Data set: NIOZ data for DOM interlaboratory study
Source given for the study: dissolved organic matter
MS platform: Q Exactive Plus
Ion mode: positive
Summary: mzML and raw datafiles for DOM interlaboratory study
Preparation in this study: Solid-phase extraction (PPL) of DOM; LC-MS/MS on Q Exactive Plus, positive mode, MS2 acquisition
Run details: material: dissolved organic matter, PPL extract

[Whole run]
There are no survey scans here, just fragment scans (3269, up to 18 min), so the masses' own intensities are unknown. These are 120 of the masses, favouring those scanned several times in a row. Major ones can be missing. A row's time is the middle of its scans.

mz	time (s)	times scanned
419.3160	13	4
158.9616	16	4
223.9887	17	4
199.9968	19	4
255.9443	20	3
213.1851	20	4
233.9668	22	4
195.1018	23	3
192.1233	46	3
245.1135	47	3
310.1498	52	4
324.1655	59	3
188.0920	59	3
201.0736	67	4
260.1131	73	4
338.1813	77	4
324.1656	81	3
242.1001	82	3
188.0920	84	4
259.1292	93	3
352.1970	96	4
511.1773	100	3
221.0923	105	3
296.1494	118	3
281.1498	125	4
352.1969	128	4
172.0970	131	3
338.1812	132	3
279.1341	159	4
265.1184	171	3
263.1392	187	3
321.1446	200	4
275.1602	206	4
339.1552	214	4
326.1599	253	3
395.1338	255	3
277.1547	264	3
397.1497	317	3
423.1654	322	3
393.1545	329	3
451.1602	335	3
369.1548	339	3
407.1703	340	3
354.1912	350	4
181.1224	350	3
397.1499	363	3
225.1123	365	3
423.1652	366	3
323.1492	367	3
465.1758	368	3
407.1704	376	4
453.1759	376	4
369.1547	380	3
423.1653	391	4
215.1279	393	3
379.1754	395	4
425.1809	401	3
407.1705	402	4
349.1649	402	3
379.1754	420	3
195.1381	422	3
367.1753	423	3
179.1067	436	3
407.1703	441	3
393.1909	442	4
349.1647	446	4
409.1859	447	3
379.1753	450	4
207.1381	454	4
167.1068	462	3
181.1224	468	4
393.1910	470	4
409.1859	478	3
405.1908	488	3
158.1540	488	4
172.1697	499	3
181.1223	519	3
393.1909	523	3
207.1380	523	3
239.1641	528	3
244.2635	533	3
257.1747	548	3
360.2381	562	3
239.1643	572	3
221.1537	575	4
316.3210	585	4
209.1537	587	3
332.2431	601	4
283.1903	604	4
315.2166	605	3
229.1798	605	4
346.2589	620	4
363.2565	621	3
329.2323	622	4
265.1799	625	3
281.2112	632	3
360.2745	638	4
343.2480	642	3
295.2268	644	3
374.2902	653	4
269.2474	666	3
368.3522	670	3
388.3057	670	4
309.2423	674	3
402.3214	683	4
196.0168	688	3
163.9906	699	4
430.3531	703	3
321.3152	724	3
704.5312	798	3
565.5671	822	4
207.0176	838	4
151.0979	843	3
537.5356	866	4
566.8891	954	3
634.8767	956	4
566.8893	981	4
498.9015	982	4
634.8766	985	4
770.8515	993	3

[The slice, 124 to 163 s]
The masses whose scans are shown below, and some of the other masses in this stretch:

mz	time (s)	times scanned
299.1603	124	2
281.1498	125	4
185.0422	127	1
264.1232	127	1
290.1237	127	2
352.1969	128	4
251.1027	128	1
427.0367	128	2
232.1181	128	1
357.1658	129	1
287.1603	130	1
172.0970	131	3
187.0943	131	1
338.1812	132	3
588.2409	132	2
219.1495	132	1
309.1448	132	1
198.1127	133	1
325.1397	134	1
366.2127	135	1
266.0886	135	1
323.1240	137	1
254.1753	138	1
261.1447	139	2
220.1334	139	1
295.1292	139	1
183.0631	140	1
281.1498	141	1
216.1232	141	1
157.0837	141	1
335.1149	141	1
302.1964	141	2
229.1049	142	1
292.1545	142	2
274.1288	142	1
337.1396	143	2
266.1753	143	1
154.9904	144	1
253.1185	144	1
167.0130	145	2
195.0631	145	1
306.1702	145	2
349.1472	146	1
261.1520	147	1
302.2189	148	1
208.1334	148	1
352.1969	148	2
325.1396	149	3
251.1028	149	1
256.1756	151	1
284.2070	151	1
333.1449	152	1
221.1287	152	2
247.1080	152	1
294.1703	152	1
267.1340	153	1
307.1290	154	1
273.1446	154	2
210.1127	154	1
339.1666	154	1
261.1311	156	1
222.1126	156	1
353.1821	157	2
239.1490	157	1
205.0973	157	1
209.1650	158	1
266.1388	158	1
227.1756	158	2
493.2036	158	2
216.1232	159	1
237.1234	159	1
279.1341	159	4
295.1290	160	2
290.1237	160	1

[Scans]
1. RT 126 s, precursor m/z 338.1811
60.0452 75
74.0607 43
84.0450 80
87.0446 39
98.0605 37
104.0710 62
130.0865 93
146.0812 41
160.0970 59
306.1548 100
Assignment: C14H28NO8+; most likely C14H27NO8 as [M+H]+. No structure assigned. Confidence 0.79.
Annotated peaks:
60.0452 = C2H6NO+
74.0607 = C3H8NO+
84.0450 = C4H6NO+
87.0446 = C4H7O2+
98.0605 = C5H8NO+
104.0710 = C4H10NO2+
130.0865 = C6H12NO2+
146.0812 = C6H12NO3+ (loss of C8H16O5)
160.0970 = C7H14NO3+ (loss of C7H14O5)
306.1548 = C13H24NO7+ (loss of CH4O)

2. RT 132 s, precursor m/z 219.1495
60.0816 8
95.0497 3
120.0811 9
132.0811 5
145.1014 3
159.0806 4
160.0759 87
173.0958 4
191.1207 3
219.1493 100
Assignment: C13H19N2O+; most likely C13H18N2O as [M+H]+. No structure assigned. Confidence 0.72.
Annotated peaks:
60.0816 = C3H10N+ (loss of C10H9NO)
120.0811 = C8H10N+ (loss of C5H9NO)
132.0811 = C9H10N+ (loss of C4H9NO)
159.0806 = C11H11O+ (loss of C2H8N2)
160.0759 = C10H10NO+ (loss of C3H9N)
173.0958 = C12H13O+ (loss of CH6N2)
219.1493 = C13H19N2O+ (precursor)

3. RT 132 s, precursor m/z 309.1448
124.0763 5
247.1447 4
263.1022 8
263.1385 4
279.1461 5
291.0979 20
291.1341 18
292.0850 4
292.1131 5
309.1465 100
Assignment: The ion is C15H21N2O5+. This scan alone may not settle the call. Confidence 0.96.
Annotated peaks:
124.0763 = C7H10NO+ (loss of C8H11NO4)
247.1447 = C14H19N2O2+ (loss of CH2O3)
291.1341 = C15H19N2O4+ (loss of H2O)
309.1465 = C15H21N2O5+ (precursor)

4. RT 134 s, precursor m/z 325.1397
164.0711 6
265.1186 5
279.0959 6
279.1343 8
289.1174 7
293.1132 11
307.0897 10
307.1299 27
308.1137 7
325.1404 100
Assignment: C15H21N2O6+; most likely C15H20N2O6 as [M+H]+. No structure assigned. This scan alone may not settle the call. Confidence 0.78.
Annotated peaks:
164.0711 = C9H10NO2+ (loss of C6H11NO4)
265.1186 = C13H17N2O4+ (loss of C2H4O2)
279.1343 = C14H19N2O4+ (loss of CH2O2)
293.1132 = C14H17N2O5+ (loss of CH4O)
307.1299 = C15H19N2O5+ (loss of H2O)
308.1137 = C15H18NO6+ (loss of NH3)
325.1404 = C15H21N2O6+ (precursor)

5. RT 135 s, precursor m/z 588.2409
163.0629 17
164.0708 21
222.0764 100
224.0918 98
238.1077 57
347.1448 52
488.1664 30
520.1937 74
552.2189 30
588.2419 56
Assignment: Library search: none. No formula scored well.

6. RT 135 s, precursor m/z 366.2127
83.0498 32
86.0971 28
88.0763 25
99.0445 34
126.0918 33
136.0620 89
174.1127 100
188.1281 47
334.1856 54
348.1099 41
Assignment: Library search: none. No formula scored well. Small ions: 174.1127 C8H16NO3+, 136.0620 C5H6N5+, 126.0918 C7H12NO+, 99.0445 C5H7O2+, 88.0763 C4H10NO+, 86.0971 C5H12N+, 83.0498 C5H7O+.

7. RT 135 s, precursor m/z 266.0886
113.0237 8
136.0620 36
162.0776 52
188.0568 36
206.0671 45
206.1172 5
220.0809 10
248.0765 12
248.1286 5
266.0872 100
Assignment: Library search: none. No formula scored well. Precursor loses C2H4O2 to 206.0671. Small ions: 162.0776 C7H8N5+, 136.0620 C5H6N5+, 113.0237 C5H5O3+.

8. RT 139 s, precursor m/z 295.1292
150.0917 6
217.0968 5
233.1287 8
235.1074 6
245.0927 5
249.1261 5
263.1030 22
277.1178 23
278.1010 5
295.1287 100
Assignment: C14H19N2O5+; most likely C14H18N2O5 as [M+H]+. No structure assigned. Confidence 0.74.
Annotated peaks:
150.0917 = C9H12NO+ (loss of C5H7NO4)
233.1287 = C13H17N2O2+ (loss of CH2O3)
245.0927 = C13H13N2O3+
263.1030 = C13H15N2O4+ (loss of CH4O)
295.1287 = C14H19N2O5+ (precursor)

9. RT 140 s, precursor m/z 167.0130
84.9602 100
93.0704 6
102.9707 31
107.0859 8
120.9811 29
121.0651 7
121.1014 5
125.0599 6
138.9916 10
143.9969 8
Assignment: Reads as calcium adduct ion (CaC5H7N2O2+). Confidence 0.61.

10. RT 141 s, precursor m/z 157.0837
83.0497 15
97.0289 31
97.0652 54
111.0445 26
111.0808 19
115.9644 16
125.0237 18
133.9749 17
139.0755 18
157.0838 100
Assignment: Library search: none. No formula scored well. Small ions: 111.0445 C6H7O2+, 97.0289 C5H5O2+, 83.0497 C5H7O+.

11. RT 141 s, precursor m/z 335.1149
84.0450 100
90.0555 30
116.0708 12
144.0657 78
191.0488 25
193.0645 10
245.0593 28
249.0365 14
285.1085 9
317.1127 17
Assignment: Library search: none. No formula scored well. Small ions: 144.0657 C6H10NO3+, 116.0708 C5H10NO2+, 90.0555 C3H8NO2+, 84.0450 C4H6NO+.

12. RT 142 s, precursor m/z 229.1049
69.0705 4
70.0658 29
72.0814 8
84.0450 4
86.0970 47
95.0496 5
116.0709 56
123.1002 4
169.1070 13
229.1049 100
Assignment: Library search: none. No formula scored well. Small ions: 86.0970 C5H12N+, 84.0450 C4H6NO+, 72.0814 C4H10N+, 70.0658 C4H8N+, 69.0705 C5H9+.

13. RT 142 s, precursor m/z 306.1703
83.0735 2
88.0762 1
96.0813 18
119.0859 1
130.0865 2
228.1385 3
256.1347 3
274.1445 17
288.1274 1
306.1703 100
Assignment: C17H24NO4+; most likely C17H23NO4 as [M+H]+. No structure assigned. Confidence 0.77.
Structure candidates for C17H23NO4 [M+H]+, most likely first:
COC1CC=C2CCN3CCCC4(O)COC(=O)C=C4C23C1 (0.18)
not listed (0.82)
Annotated peaks:
88.0762 = C4H10NO+
96.0813 = C6H10N+
119.0859 = C9H11+ (loss of C8H13NO4)
130.0865 = C6H12NO2+ (loss of C11H12O2)
228.1385 = C15H18NO+ (loss of C2H6O3)
256.1347 = C16H18NO2+
274.1445 = C16H20NO3+ (loss of CH4O)
306.1703 = C17H24NO4+ (precursor)

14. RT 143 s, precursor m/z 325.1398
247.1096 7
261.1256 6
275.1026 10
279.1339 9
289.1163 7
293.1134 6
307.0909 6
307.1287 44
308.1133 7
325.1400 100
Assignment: C15H21N2O6+; most likely C15H20N2O6 as [M+H]+. No structure assigned.

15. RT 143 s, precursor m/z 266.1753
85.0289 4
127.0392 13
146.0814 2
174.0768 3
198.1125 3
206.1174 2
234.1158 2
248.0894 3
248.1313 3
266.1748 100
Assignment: The ion is C15H24NO3+. This scan alone may not settle the call. Confidence 0.96.
Annotated peaks:
85.0289 = C4H5O2+ (loss of C11H19NO)
127.0392 = C6H7O3+ (loss of C9H17N)
146.0814 = C6H12NO3+ (loss of C9H12)
198.1125 = C10H16NO3+ (loss of C5H8)
206.1174 = C12H16NO2+ (loss of C3H8O)
266.1748 = C15H24NO3+ (precursor)

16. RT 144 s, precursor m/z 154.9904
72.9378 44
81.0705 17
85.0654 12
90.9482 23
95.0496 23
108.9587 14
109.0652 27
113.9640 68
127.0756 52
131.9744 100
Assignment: Reads as iron adduct ion (FeC4H7N2O+). Confidence 0.96.

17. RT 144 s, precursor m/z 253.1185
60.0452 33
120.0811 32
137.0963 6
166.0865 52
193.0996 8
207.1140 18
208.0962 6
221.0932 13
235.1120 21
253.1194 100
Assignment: Tentatively Ser-phe, NC(CO)C(=O)NC(Cc1ccccc1)C(=O)O or a related isomer (C12H16N2O4, [M+H]+). Confidence 0.62.
Annotated peaks:
60.0452 = C2H6NO+ (loss of C10H11NO3)
120.0811 = C8H10N+ (loss of C4H7NO4)
137.0963 = C9H13O+ (loss of C3H4N2O3)
166.0865 = C9H12NO2+ (loss of C3H5NO2)
207.1140 = C11H15N2O2+ (loss of CH2O2)
221.0932 = C11H13N2O3+ (loss of CH4O)
253.1194 = C12H17N2O4+ (precursor)

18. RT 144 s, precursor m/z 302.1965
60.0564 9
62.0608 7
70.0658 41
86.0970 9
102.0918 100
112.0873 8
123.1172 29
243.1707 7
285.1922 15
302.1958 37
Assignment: Tentatively CC1(C)CC(OC(=O)CCC(=O)O)CC(C)(C)N1CCO (C15H27NO5, [M+H]+). This scan alone may not settle the call. Confidence 0.60.
Structure candidates for C15H27NO5 [M+H]+, most likely first:
CC1(C)CC(OC(=O)CCC(=O)O)CC(C)(C)N1CCO (0.60)
not listed (0.40)
Annotated peaks:
62.0608 = C2H8NO+
70.0658 = C4H8N+
86.0970 = C5H12N+
102.0918 = C5H12NO+
123.1172 = C9H15+ (loss of C6H13NO5)
302.1958 = C15H28NO5+ (precursor)

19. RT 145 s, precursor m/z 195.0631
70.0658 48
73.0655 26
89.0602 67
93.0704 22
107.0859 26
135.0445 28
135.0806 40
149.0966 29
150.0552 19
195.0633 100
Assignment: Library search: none. No formula scored well. Small ions: 150.0552 C8H8NO2+, 93.0704 C7H9+, 89.0602 C4H9O2+, 73.0655 C4H9O+.

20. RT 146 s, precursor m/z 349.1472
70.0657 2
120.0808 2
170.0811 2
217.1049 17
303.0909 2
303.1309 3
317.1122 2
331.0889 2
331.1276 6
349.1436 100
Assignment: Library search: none. No formula scored well. Precursor loses C5H8O4 to 217.1049. Small ions: 120.0808 C8H10N+, 70.0657 C4H8N+.

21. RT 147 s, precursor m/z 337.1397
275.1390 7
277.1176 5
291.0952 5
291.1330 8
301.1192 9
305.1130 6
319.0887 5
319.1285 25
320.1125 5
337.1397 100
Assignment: The ion is C16H21N2O6+.

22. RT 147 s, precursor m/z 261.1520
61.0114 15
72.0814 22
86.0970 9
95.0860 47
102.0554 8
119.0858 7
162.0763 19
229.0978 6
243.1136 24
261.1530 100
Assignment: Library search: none. No formula scored well. Small ions: 95.0860 C7H11+, 72.0814 C4H10N+.

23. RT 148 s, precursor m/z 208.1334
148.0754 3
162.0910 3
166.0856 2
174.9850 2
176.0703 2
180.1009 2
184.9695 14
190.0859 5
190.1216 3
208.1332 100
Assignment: Best ion formula, uncertain: C12H18NO2+.

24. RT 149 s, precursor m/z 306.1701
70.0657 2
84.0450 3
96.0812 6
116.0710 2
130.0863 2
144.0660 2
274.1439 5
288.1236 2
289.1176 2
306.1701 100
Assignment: The ion is C17H24NO4+. This scan alone may not settle the call. Confidence 0.96.
Annotated peaks:
70.0657 = C4H8N+
84.0450 = C4H6NO+
96.0812 = C6H10N+
116.0710 = C5H10NO2+ (loss of C12H14O2)
130.0863 = C6H12NO2+ (loss of C11H12O2)
144.0660 = C6H10NO3+ (loss of C11H14O)
274.1439 = C16H20NO3+ (loss of CH4O)
306.1701 = C17H24NO4+ (precursor)

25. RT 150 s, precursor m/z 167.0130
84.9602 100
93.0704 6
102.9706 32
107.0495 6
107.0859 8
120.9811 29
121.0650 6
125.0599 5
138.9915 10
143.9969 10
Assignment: Likely inorganic or metal-containing ion. Confidence 0.80.

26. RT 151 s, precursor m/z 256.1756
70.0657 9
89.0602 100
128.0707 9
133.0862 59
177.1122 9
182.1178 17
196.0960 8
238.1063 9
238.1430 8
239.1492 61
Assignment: Likely pentaethylene glycol, OCCOCCOCCOCCOCCO (C10H22O6, [M+NH4]+). Confidence 0.87.
Structure candidates for C10H22O6 [M+NH4]+, most likely first:
pentaethylene glycol, OCCOCCOCCOCCOCCO (0.87)
not listed (0.13)
Annotated peaks:
89.0602 = C4H9O2+ from *CCOCCO
133.0862 = C6H13O3+ from *CCOCCOCCO
177.1122 = C8H17O4+ from *CCOCCOCCOCCO
239.1492 = C10H23O6+ (loss of NH3)

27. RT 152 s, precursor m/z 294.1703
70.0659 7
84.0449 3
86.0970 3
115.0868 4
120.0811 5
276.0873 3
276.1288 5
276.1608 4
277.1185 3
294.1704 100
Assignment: Best ion formula, uncertain: C16H24NO4+. Confidence 0.79.
Annotated peaks:
70.0659 = C4H8N+
84.0449 = C4H6NO+
86.0970 = C5H12N+
120.0811 = C8H10N+ (loss of C8H14O4)
276.1608 = C16H22NO3+ (loss of H2O)
294.1704 = C16H24NO4+ (precursor)

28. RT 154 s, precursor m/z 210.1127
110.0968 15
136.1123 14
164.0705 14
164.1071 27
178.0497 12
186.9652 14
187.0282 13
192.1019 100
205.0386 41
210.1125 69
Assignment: C11H16NO3+; most likely C11H15NO3 as [M+H]+. No structure assigned. Confidence 0.79.
Annotated peaks:
110.0968 = C7H12N+ (loss of C4H4O3)
136.1123 = C9H14N+ (loss of C2H2O3)
164.0705 = C9H10NO2+ (loss of C2H6O)
164.1071 = C10H14NO+ (loss of CH2O2)
192.1019 = C11H14NO2+ (loss of H2O)
210.1125 = C11H16NO3+ (precursor)

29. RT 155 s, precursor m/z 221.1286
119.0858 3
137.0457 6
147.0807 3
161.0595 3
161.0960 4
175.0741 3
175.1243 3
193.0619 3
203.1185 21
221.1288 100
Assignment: C12H17N2O2+; most likely C12H16N2O2 as [M+H]+. No structure assigned. This scan alone may not settle the call. Confidence 0.71.
Annotated peaks:
119.0858 = C9H11+ (loss of C3H6N2O2)
147.0807 = C10H11O+ (loss of C2H6N2O)
161.0595 = C10H9O2+ (loss of C2H8N2)
161.0960 = C11H13O+ (loss of CH4N2O)
175.1243 = C11H15N2+ (loss of CH2O2)
203.1185 = C12H15N2O+ (loss of H2O)
221.1288 = C12H17N2O2+ (precursor)

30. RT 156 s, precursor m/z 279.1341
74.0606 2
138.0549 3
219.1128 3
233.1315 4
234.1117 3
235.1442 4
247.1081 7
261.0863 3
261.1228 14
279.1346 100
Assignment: The ion is C14H19N2O4+. Confidence 0.91.
Annotated peaks:
74.0606 = C3H8NO+
138.0549 = C7H8NO2+ (loss of C7H11NO2)
219.1128 = C12H15N2O2+ (loss of C2H4O2)
235.1442 = C13H19N2O2+ (loss of CO2)
247.1081 = C13H15N2O3+ (loss of CH4O)
279.1346 = C14H19N2O4+ (precursor)

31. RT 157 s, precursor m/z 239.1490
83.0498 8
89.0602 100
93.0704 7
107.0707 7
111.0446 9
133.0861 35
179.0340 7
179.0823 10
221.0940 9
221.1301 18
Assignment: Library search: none. Ranked ion formulas (unconfirmed): C10H23O6+, score 0.52. Top candidate: [M+H]+ of C10H22O6. Assuming C10H23O6+: fragment formulas: 133.0861 C6H13O3+, 111.0446 C6H7O2+, 107.0707 C4H11O3+, 93.0704 C7H9+, 89.0602 C4H9O2+, 83.0498 C5H7O+.

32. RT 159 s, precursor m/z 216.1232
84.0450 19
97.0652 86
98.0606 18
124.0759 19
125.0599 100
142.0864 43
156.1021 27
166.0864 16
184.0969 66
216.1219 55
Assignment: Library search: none. No formula scored well. Precursor loses CH4O to 184.0969, C2H4O2 to 156.1021, C3H9NO2 to 125.0599. Small ions: 156.1021 C8H14NO2+, 142.0864 C7H12NO2+, 125.0599 C7H9O2+, 124.0759 C7H10NO+, 98.0606 C5H8NO+, 97.0652 C6H9O+, 84.0450 C4H6NO+.

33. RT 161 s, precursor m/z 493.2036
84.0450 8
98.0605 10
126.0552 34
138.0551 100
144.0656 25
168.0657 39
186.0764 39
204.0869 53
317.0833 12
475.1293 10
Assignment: C20H33N2O12+; most likely C20H32N2O12 as [M+H]+. No structure assigned. Confidence 0.90.
Annotated peaks:
84.0450 = C4H6NO+
98.0605 = C5H8NO+
126.0552 = C6H8NO2+
138.0551 = C7H8NO2+
144.0656 = C6H10NO3+
168.0657 = C8H10NO3+
186.0764 = C8H12NO4+
204.0869 = C8H14NO5+
317.0833 = C8H17N2O11+ (loss of C12H16O)

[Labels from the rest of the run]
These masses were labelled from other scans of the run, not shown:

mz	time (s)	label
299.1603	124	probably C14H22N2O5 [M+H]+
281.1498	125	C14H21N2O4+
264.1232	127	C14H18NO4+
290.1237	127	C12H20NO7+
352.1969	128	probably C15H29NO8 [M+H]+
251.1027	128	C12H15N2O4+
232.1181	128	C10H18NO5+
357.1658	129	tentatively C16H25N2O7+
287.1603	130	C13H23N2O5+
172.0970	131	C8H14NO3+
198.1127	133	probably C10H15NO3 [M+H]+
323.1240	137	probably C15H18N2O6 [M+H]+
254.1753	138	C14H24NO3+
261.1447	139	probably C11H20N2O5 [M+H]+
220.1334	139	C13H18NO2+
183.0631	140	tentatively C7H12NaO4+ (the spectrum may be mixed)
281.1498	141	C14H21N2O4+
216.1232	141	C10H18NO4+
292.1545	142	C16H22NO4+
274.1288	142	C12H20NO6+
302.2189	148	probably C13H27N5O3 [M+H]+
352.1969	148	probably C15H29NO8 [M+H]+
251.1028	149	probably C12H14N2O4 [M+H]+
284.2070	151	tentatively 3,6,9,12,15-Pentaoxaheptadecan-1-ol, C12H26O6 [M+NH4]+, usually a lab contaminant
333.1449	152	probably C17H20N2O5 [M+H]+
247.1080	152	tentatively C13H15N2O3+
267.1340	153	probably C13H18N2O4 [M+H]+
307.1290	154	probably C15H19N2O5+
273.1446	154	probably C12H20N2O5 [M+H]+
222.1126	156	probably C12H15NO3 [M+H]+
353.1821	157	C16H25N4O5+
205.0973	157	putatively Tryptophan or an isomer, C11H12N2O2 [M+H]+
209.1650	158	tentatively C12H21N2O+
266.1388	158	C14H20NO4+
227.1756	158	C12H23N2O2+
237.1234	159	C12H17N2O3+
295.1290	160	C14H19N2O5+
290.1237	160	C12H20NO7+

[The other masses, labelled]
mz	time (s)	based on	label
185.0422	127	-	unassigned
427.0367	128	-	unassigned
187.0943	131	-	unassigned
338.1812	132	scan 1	probably C14H27NO8 [M+H]+
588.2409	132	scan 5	unassigned
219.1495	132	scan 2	probably C13H18N2O [M+H]+
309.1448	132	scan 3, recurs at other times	probably C15H21N2O5+ (perhaps background, or a peak's tail)
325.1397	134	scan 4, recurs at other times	probably C15H20N2O6 [M+H]+ (perhaps background, or a peak's tail)
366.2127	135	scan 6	unassigned
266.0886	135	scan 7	unassigned
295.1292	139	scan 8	probably C14H18N2O5 [M+H]+
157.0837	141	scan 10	unassigned
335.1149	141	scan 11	unassigned
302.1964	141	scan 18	tentatively CC1(C)CC(OC(=O)CCC(=O)O)CC(C)(C)N1CCO, C15H27NO5 [M+H]+, usually a lab contaminant
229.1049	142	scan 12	unassigned
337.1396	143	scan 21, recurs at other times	probably C16H21N2O6+ (perhaps background, or a peak's tail)
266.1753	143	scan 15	probably C15H24NO3+
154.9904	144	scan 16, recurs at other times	probably an iron adduct ion (perhaps background, or a peak's tail)
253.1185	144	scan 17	tentatively Ser-phe or an isomer, C12H16N2O4 [M+H]+
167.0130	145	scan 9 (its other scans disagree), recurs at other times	probably a calcium adduct ion (perhaps background, or a peak's tail)
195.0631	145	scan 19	unassigned
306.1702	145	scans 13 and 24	probably C17H23NO4 [M+H]+
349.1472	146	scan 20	unassigned
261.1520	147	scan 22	unassigned
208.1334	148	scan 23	tentatively C12H18NO2+
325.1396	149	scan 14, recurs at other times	probably C15H20N2O6 [M+H]+ (perhaps background, or a peak's tail)
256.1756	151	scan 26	likely pentaethylene glycol, C10H22O6 [M+NH4]+, usually a lab contaminant
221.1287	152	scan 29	probably C12H16N2O2 [M+H]+
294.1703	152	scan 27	tentatively C16H24NO4+
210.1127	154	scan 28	probably C11H15NO3 [M+H]+
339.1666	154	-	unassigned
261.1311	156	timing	probably [M+Na]+ of the molecule that gives 256.1756 (likely pentaethylene glycol), usually a lab contaminant
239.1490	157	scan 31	unassigned
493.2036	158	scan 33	probably C20H32N2O12 [M+H]+
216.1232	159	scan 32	unassigned
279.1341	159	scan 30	C14H19N2O4+

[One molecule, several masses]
- At 151 s, 2 masses probably come from one molecule, likely pentaethylene glycol (C10H22O6), usually a lab contaminant: 256.1756 [M+NH4]+ and 261.1311 [M+Na]+.